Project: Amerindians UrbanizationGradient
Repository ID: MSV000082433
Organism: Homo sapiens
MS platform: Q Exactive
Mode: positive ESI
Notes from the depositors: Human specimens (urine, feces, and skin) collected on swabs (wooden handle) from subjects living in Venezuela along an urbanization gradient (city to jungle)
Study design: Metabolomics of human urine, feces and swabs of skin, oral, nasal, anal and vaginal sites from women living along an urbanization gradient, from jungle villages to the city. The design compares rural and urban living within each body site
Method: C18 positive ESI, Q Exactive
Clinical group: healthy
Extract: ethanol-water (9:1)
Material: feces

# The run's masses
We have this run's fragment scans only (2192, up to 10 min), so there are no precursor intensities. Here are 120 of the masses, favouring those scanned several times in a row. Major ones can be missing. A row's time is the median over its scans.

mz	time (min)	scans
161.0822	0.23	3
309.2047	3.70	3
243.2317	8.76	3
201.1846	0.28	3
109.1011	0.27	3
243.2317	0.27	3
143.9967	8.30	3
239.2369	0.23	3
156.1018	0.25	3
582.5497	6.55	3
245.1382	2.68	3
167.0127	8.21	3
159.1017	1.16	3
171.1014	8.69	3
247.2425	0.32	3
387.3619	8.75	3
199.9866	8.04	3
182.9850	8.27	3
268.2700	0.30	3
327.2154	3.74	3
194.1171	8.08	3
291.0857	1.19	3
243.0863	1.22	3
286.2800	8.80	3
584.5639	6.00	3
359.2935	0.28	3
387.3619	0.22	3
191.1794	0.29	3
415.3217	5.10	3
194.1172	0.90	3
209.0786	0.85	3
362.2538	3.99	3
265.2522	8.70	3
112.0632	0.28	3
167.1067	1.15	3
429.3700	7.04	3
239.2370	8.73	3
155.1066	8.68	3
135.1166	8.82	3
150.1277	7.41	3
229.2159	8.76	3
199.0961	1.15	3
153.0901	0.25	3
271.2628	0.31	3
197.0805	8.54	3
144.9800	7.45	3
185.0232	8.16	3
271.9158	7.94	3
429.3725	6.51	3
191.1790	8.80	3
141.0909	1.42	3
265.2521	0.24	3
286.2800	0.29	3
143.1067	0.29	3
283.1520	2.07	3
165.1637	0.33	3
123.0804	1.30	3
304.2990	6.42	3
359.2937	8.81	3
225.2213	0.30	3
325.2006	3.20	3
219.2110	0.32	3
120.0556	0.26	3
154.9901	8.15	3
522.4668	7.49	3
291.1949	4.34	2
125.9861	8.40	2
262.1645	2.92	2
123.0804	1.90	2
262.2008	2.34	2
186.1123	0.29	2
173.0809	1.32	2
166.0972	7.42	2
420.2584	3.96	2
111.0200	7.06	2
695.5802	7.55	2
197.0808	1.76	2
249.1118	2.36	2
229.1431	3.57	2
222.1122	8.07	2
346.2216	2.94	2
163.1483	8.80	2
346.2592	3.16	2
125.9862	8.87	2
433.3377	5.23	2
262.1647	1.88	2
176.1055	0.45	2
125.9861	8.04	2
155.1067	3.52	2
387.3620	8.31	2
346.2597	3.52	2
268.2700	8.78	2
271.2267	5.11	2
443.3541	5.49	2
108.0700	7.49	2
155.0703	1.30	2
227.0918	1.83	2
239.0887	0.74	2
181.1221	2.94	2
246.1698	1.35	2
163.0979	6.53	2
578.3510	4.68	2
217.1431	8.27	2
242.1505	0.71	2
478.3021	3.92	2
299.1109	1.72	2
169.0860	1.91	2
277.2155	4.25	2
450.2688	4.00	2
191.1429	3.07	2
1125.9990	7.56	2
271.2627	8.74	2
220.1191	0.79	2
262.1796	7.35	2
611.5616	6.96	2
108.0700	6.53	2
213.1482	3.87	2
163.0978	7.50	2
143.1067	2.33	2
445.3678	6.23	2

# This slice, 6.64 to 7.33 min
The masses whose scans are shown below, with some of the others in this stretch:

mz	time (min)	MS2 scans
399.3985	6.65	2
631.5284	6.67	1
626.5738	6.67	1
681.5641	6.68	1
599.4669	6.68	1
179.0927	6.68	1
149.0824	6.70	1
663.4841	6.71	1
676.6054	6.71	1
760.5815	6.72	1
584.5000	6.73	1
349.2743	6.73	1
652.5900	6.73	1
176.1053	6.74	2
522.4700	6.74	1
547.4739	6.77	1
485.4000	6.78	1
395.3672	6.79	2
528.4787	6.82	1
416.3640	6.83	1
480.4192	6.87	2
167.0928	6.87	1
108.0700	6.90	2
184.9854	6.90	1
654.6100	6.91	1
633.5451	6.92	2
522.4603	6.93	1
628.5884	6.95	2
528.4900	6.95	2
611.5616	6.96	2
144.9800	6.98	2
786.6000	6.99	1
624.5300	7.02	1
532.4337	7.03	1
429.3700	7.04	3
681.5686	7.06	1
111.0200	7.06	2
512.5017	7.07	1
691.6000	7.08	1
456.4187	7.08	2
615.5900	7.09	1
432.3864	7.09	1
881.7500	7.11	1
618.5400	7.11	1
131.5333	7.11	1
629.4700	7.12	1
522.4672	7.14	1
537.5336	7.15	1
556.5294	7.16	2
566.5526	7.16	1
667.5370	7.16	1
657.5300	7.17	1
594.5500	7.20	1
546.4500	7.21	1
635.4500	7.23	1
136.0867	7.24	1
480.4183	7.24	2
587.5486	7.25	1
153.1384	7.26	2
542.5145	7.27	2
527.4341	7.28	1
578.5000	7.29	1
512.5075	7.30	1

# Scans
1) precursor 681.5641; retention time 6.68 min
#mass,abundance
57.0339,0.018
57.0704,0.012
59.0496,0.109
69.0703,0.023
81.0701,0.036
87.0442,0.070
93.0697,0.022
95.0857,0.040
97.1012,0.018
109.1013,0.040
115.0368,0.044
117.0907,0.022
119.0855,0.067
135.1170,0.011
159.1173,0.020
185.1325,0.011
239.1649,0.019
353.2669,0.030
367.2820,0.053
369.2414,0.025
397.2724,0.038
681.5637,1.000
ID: By mass alone: 159.1173 C12H15+, 119.0855 C9H11+, 109.1013 C8H13+, 97.1012 C7H13+, 95.0857 C7H11+, 93.0697 C7H9+, 87.0442 C4H7O2+, 81.0701 C6H9+, 69.0703 C5H9+, 59.0496 C3H7O+, 57.0704 C4H9+, 57.0339 C3H5O+.

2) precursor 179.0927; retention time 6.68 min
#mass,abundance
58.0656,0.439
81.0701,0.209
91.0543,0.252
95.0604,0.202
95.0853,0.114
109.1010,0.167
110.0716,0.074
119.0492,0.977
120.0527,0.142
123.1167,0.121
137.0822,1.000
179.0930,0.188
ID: The ion is C8H11N4O+. (p = 0.99).
Peaks: 58.0656 = C3H8N+ | 81.0701 = C6H9+ (C2H2N4O lost) | 95.0604 = C5H7N2+ (C3H4N2O lost) | 110.0716 = C5H8N3+ (C3H3NO lost) | 137.0822 = C6H9N4+ (C2H2O lost) | 179.0930 = precursor

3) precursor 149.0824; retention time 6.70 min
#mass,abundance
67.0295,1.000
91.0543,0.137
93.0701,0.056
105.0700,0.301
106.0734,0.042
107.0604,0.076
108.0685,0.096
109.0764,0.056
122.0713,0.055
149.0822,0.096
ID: The ion is C7H9N4+. (p = 1.00).
Possible structures for C7H8N4 [M+H]+ (probability): (2,6-dimethylpyrimidin-4-yl)cyanamide, Cc1cc(NC#N)nc(C)n1 (0.44) | (4,6-Dimethylpyrimidin-2-yl)cyanamide, Cc1cc(C)nc(NC#N)n1 (0.12) | 5,7-dimethyl-[1,2,4]triazolo[1,5-a]pyrimidine, Cc1cc(C)n2ncnc2n1 (0.09) | something else (0.35)
Peaks: 67.0295 = C3H3N2+ (C4H6N2 lost) | 107.0604 = C6H7N2+ (CH2N2 lost) | 109.0764 = C6H9N2+ (CN2 lost) | 122.0713 = C6H8N3+ (HCN lost) | 149.0822 = precursor

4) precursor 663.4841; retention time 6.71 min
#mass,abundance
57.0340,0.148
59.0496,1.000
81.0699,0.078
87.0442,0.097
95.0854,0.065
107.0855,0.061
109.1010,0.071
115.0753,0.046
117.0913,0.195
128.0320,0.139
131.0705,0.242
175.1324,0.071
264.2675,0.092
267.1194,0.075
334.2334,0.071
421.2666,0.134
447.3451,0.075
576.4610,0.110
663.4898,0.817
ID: By mass alone: 109.1010 C8H13+, 107.0855 C8H11+, 95.0854 C7H11+, 87.0442 C4H7O2+, 81.0699 C6H9+, 59.0496 C3H7O+, 57.0340 C3H5O+.

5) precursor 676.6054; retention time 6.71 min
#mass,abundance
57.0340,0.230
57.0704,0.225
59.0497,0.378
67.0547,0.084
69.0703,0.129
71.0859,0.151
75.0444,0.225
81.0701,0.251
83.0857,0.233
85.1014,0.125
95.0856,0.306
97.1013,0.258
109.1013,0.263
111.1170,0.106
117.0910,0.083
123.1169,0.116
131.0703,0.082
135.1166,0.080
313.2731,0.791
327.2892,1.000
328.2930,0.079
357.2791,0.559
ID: By mass alone: 123.1169 C9H15+, 111.1170 C8H15+, 109.1013 C8H13+, 97.1013 C7H13+, 95.0856 C7H11+, 85.1014 C6H13+, 83.0857 C6H11+, 81.0701 C6H9+, 75.0444 C3H7O2+, 71.0859 C5H11+, 69.0703 C5H9+, 67.0547 C5H7+, 59.0497 C3H7O+, 57.0704 C4H9+, 57.0340 C3H5O+. Formula candidates: C39H82NO7+, score 0.25.

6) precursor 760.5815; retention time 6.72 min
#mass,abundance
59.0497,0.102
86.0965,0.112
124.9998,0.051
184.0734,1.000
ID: Fragments are those of a phosphatidylcholine. Mass fits PC 34:1, C42H82NO8P, as [M+H]+.
Peaks: 59.0497 = C3H7O+ | 86.0965 = C5H12N+ | 124.9998 = C2H6O4P+ | 184.0734 = C5H15NO4P+

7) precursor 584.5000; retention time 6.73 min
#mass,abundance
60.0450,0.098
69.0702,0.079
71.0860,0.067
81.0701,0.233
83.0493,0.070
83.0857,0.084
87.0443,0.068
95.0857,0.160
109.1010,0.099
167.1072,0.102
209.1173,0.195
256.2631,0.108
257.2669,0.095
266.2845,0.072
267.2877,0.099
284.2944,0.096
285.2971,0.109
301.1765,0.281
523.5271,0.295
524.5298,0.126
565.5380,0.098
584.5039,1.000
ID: Ion formula probably C36H67NNaO3+. This ion alone may not settle the call. (p = 0.61).
Peaks: 60.0450 = C2H6NO+ | 69.0702 = C5H9+ | 71.0860 = C5H11+ | 81.0701 = C6H9+ | 83.0493 = C5H7O+ | 83.0857 = C6H11+ | 87.0443 = C4H7O2+ | 95.0857 = C7H11+ | 109.1010 = C8H13+ | 167.1072 = C10H15O2+ | 209.1173 = C12H17O3+ | 256.2631 = C16H34NO+ | 266.2845 = C18H36N+ | 284.2944 = C18H38NO+ | 301.1765 = C17H26NaO3+ | 584.5039 = precursor

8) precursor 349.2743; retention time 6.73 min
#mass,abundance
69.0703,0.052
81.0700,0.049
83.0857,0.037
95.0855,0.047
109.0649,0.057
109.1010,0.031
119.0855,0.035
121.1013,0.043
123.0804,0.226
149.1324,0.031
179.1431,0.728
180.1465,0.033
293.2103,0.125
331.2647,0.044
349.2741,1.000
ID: The ion is C22H37O3+. (p = 1.00). Likely class: Fatty Acyls.
Peaks: 69.0703 = C5H9+ | 81.0700 = C6H9+ | 83.0857 = C6H11+ | 95.0855 = C7H11+ | 109.0649 = C7H9O+ | 109.1010 = C8H13+ | 119.0855 = C9H11+ | 123.0804 = C8H11O+ | 149.1324 = C11H17+ | 179.1431 = C12H19O+ | 293.2103 = C18H29O3+ (C4H8 lost) | 331.2647 = C22H35O2+ (H2O lost) | 349.2741 = precursor

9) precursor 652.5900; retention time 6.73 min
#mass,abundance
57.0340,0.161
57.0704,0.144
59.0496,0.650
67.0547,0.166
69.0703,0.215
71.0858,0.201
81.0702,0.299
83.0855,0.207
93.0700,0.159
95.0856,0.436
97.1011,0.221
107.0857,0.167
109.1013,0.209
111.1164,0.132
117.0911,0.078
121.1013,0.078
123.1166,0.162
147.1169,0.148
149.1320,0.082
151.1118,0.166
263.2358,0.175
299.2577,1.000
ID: By mass alone: 149.1320 C11H17+, 147.1169 C11H15+, 123.1166 C9H15+, 111.1164 C8H15+, 109.1013 C8H13+, 107.0857 C8H11+, 97.1011 C7H13+, 95.0856 C7H11+, 93.0700 C7H9+, 83.0855 C6H11+, 81.0702 C6H9+, 71.0858 C5H11+, 69.0703 C5H9+, 67.0547 C5H7+, 59.0496 C3H7O+, 57.0704 C4H9+, 57.0340 C3H5O+. Formula candidates: C40H78NO5+, score 0.47.

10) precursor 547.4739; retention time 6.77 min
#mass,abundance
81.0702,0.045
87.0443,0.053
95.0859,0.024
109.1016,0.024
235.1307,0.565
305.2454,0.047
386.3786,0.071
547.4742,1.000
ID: By mass alone: 87.0443 C4H7O2+, 81.0702 C6H9+.

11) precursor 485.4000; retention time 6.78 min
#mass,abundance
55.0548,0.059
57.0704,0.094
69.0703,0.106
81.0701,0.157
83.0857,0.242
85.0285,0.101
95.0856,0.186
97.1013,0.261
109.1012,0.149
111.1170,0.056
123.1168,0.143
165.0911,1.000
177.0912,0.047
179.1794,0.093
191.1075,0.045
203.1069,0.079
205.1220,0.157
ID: Ion C32H53O3+; neutral C32H52O3, RDBE 7; structure open.
Peaks: 55.0548 = C4H7+ | 57.0704 = C4H9+ | 69.0703 = C5H9+ | 81.0701 = C6H9+ | 83.0857 = C6H11+ | 85.0285 = C4H5O2+ | 95.0856 = C7H11+ | 97.1013 = C7H13+ | 109.1012 = C8H13+ | 111.1170 = C8H15+ | 123.1168 = C9H15+ | 165.0911 = C10H13O2+ | 177.0912 = C11H13O2+ | 179.1794 = C13H23+ | 191.1075 = C12H15O2+ | 203.1069 = C13H15O2+ | 205.1220 = C13H17O2+

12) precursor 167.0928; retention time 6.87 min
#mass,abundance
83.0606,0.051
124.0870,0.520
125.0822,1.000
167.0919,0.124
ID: C7H11N4O+; most likely C7H10N4O as [M+H]+. No structure assigned. (p = 0.93). Likely class: Organonitrogen compounds.
Possible structures for C7H10N4O [M+H]+ (probability): CC(=O)Nc1nc(C)nc(C)n1 (in silico) (0.06) | CC(=O)Nc1nnc(C)c(C)n1 (in silico) (0.05) | N-[6-(methylamino)pyrimidin-4-yl]acetamide, CNc1cc(NC(C)=O)ncn1 (0.04) | something else (0.85)
Peaks: 83.0606 = C4H7N2+ (C3H4N2O lost) | 124.0870 = C6H10N3+ (HNCO lost) | 125.0822 = C5H9N4+ (C2H2O lost) | 167.0919 = precursor

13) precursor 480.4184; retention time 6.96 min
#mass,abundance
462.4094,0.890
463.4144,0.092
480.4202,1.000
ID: Ion formula probably C33H54NO+. (p = 0.57).
Peaks: 462.4094 = C33H52N+ (H2O lost) | 480.4202 = precursor

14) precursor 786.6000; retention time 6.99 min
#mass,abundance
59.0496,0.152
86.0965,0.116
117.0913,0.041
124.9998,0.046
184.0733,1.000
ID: [M+H]+ of PC 36:2, C44H84NO8P (rule-based lipid annotation).
Peaks: 59.0496 = C3H7O+ | 86.0965 = C5H12N+ | 117.0913 = C6H13O2+ | 124.9998 = C2H6O4P+ | 184.0733 = C5H15NO4P+

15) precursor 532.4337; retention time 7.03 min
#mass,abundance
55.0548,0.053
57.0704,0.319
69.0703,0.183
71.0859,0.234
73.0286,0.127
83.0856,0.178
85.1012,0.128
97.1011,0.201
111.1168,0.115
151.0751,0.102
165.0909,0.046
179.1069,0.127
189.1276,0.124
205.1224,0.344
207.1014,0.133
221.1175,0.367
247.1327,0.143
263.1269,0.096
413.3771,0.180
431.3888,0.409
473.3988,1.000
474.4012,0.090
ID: [M+NH4]+ of C33H54O4; a weak lead is CC(=O)Oc1c(C)c(C)c(OC(C)=O)c(CC=C(C)CCCC(C)CCCC(C)CCCC(C)C)c1C or something close to it. (p = 0.55).
Peaks: 55.0548 = C4H7+ | 57.0704 = C4H9+ | 69.0703 = C5H9+ | 71.0859 = C5H11+ | 73.0286 = C3H5O2+ | 83.0856 = C6H11+ | 85.1012 = C6H13+ | 97.1011 = C7H13+ | 111.1168 = C8H15+ | 151.0751 = C9H11O2+ | 165.0909 = C10H13O2+ | 179.1069 = C11H15O2+ | 189.1276 = C13H17O+ | 205.1224 = C13H17O2+ | 207.1014 = C12H15O3+ | 221.1175 = C13H17O3+ | 247.1327 = C15H19O3+ | 263.1269 = C15H19O4+ | 413.3771 = C29H49O+ | 431.3888 = C29H51O2+ | 473.3988 = C31H53O3+ (C2H5NO lost)

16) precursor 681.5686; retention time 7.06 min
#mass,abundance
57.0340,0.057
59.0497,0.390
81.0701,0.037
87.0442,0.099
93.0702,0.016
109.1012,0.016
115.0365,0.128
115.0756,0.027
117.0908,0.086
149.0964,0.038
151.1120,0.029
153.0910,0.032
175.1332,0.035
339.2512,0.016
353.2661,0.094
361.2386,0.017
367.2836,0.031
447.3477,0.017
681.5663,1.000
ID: By mass alone: 149.0964 C10H13O+, 87.0442 C4H7O2+, 81.0701 C6H9+, 59.0497 C3H7O+, 57.0340 C3H5O+.

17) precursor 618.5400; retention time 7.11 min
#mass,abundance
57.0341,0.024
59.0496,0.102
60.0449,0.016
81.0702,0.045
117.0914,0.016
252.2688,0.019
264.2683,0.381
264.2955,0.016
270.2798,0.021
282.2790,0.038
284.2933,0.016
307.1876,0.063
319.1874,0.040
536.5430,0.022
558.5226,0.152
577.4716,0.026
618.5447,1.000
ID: Tentatively the lipid Cer 37:1;O3 (C37H73NO4, [M+Na]+). (p = 0.56).
Peaks: 57.0341 = C3H5O+ | 59.0496 = C3H7O+ | 60.0449 = C2H6NO+ | 81.0702 = C6H9+ | 117.0914 = C6H13O2+ | 252.2688 = C17H34N+ | 264.2683 = C18H34N+ | 270.2798 = C17H36NO+ | 282.2790 = C18H36NO+ | 284.2933 = C18H38NO+ | 307.1876 = C16H28NaO4+ | 536.5430 = C35H70NO2+ (C2H3NaO2 lost) | 558.5226 = C35H69NNaO2+ (C2H4O2 lost) | 618.5447 = precursor

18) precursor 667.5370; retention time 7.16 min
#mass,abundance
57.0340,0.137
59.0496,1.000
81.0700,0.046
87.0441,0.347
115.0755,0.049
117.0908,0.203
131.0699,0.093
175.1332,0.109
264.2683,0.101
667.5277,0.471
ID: By mass alone: 87.0441 C4H7O2+, 59.0496 C3H7O+, 57.0340 C3H5O+. Formula candidates: C35H76N2O7P+, score 0.10.

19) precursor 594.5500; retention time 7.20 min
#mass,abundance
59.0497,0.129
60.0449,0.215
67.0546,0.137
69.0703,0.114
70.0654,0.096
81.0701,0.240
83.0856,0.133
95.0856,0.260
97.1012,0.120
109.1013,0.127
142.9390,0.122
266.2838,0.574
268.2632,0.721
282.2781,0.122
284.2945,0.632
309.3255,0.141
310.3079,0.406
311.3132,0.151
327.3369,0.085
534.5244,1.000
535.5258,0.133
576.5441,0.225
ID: By mass alone: 109.1013 C8H13+, 97.1012 C7H13+, 95.0856 C7H11+, 83.0856 C6H11+, 81.0701 C6H9+, 70.0654 C4H8N+, 69.0703 C5H9+, 67.0546 C5H7+, 60.0449 C2H6NO+, 59.0497 C3H7O+.

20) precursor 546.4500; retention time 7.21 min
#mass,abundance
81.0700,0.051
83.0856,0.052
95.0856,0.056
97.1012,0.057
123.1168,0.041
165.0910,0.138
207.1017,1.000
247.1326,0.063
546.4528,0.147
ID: C34H60NO4+; most likely C34H56O4 as [M+NH4]+. No structure assigned. (p = 0.96). Likely class: Prenol lipids.
Possible structures for C34H56O4 [M+NH4]+ (probability): CC(=O)Oc1c(C)c(C)c2c(c1C)CCC(C)(C(CC=O)CCCC(C)CCCC(C)CCCC(C)C)O2 (in silico) (0.07) | CC(=O)Oc1c(C)c(C)c2c(c1C)CCC(C)(C(CCCC(C)CCCC(C)CCCC(C)C)C(C)=O)O2 (in silico) (0.03) | something else (0.90)
Peaks: 81.0700 = C6H9+ | 83.0856 = C6H11+ | 95.0856 = C7H11+ | 97.1012 = C7H13+ | 123.1168 = C9H15+ | 165.0910 = C10H13O2+ | 207.1017 = C12H15O3+ | 247.1326 = C15H19O3+ | 546.4528 = precursor

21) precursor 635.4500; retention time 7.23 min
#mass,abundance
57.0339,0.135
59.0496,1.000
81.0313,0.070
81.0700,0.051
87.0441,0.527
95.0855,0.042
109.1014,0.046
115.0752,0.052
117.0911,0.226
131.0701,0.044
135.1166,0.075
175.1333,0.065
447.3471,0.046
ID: Formula candidates: C37H63O8+, score 0.58. Top candidate: [M+H]+ of C37H62O8. If C37H63O8+: fragment formulas: 447.3471 C28H47O4+, 175.1333 C9H19O3+, 131.0701 C6H11O3+, 117.0911 C6H13O2+, 115.0752 C6H11O2+, 109.1014 C8H13+, 95.0855 C7H11+, 87.0441 C4H7O2+, 81.0700 C6H9+, 59.0496 C3H7O+, 57.0339 C3H5O+.

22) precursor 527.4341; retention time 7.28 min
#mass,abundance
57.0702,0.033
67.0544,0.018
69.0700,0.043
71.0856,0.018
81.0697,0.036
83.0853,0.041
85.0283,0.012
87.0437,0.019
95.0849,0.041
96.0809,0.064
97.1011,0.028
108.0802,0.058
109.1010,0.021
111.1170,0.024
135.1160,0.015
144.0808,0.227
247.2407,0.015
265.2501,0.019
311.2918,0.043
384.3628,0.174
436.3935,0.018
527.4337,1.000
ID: By mass alone: 144.0808 C10H10N+, 111.1170 C8H15+, 109.1010 C8H13+, 108.0802 C7H10N+, 97.1011 C7H13+, 96.0809 C6H10N+, 95.0849 C7H11+, 87.0437 C4H7O2+, 85.0283 C4H5O2+, 83.0853 C6H11+, 81.0697 C6H9+, 71.0856 C5H11+, 69.0700 C5H9+, 67.0544 C5H7+, 57.0702 C4H9+.

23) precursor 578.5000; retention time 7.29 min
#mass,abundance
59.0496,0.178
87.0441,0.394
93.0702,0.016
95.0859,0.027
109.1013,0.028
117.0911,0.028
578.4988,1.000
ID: By mass alone: 109.1013 C8H13+, 95.0859 C7H11+, 87.0441 C4H7O2+, 59.0496 C3H7O+. Formula candidates: C32H68NO7+, score 0.41.

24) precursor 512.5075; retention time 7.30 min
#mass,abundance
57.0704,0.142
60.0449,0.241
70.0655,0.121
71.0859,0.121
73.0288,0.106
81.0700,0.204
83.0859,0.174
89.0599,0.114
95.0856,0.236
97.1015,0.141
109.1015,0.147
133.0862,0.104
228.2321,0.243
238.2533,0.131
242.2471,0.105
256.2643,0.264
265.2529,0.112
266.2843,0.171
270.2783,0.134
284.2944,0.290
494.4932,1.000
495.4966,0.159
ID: C32H66NO3+; most likely C32H65NO3 as [M+H]+. No structure assigned. (p = 0.91). Likely class: Sphingolipids.
Peaks: 57.0704 = C4H9+ | 60.0449 = C2H6NO+ | 70.0655 = C4H8N+ | 71.0859 = C5H11+ | 73.0288 = C3H5O2+ | 81.0700 = C6H9+ | 83.0859 = C6H11+ | 95.0856 = C7H11+ | 97.1015 = C7H13+ | 109.1015 = C8H13+ | 228.2321 = C14H30NO+ | 238.2533 = C16H32N+ | 242.2471 = C15H32NO+ | 256.2643 = C16H34NO+ | 265.2529 = C18H33O+ | 266.2843 = C18H36N+ | 270.2783 = C17H36NO+ | 284.2944 = C18H38NO+ | 494.4932 = C32H64NO2+ (H2O lost)

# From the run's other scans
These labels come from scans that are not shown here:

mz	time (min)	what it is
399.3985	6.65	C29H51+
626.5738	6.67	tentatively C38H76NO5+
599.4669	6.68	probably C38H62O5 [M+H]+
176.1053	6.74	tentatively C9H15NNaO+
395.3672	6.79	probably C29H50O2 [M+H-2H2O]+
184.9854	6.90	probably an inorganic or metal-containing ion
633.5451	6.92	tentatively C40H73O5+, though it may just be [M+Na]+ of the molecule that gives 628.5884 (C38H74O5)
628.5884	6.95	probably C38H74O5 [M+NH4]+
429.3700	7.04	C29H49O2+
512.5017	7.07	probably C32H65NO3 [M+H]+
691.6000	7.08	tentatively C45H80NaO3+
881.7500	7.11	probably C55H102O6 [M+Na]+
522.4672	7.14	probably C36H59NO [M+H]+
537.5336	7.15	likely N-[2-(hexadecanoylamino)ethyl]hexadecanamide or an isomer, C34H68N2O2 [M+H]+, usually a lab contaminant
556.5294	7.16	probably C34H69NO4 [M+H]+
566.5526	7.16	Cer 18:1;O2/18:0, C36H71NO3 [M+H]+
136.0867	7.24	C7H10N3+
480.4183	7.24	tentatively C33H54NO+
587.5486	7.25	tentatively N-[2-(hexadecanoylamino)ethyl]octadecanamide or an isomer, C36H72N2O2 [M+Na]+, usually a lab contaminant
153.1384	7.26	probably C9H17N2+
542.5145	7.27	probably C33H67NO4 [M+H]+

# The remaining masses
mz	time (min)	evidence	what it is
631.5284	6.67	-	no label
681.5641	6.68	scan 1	no label
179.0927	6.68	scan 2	C8H11N4O+
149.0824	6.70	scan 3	C7H9N4+
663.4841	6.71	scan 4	no label
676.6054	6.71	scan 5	no label
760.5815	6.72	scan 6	PC 34:1, C42H82NO8P [M+H]+
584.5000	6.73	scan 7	tentatively C36H67NNaO3+
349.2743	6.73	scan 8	C22H37O3+
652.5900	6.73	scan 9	no label
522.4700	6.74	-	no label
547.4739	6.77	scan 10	no label
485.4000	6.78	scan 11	C32H53O3+
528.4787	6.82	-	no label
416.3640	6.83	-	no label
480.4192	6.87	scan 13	tentatively C33H54NO+
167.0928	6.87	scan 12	probably C7H10N4O [M+H]+
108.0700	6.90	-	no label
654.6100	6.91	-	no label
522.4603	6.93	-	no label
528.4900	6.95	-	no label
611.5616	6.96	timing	probably [M+H]+ of the molecule that gives 628.5884 (C38H74O5)
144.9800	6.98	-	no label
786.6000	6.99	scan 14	PC 36:2, C44H84NO8P [M+H]+
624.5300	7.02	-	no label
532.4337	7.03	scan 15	tentatively CC(=O)Oc1c(C)c(C)c(OC(C)=O)c(CC=C(C)CCCC(C)CCCC(C)CCCC(C)C)c1C or an isomer, C33H54O4 [M+NH4]+
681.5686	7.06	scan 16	no label
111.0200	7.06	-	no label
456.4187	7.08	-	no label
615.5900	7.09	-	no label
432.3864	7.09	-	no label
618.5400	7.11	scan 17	tentatively Cer 37:1;O3, C37H73NO4 [M+Na]+
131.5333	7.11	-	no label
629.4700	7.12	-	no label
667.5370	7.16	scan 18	no label
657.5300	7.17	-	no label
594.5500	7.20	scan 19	no label
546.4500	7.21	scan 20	probably C34H56O4 [M+NH4]+
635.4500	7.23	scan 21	no label
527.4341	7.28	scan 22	no label
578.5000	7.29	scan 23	no label
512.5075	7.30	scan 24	probably C32H65NO3 [M+H]+

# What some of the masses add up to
- At 6.95 min, 2 masses probably come from one molecule, C38H74O5: 628.5884 [M+NH4]+ and 611.5616 [M+H]+.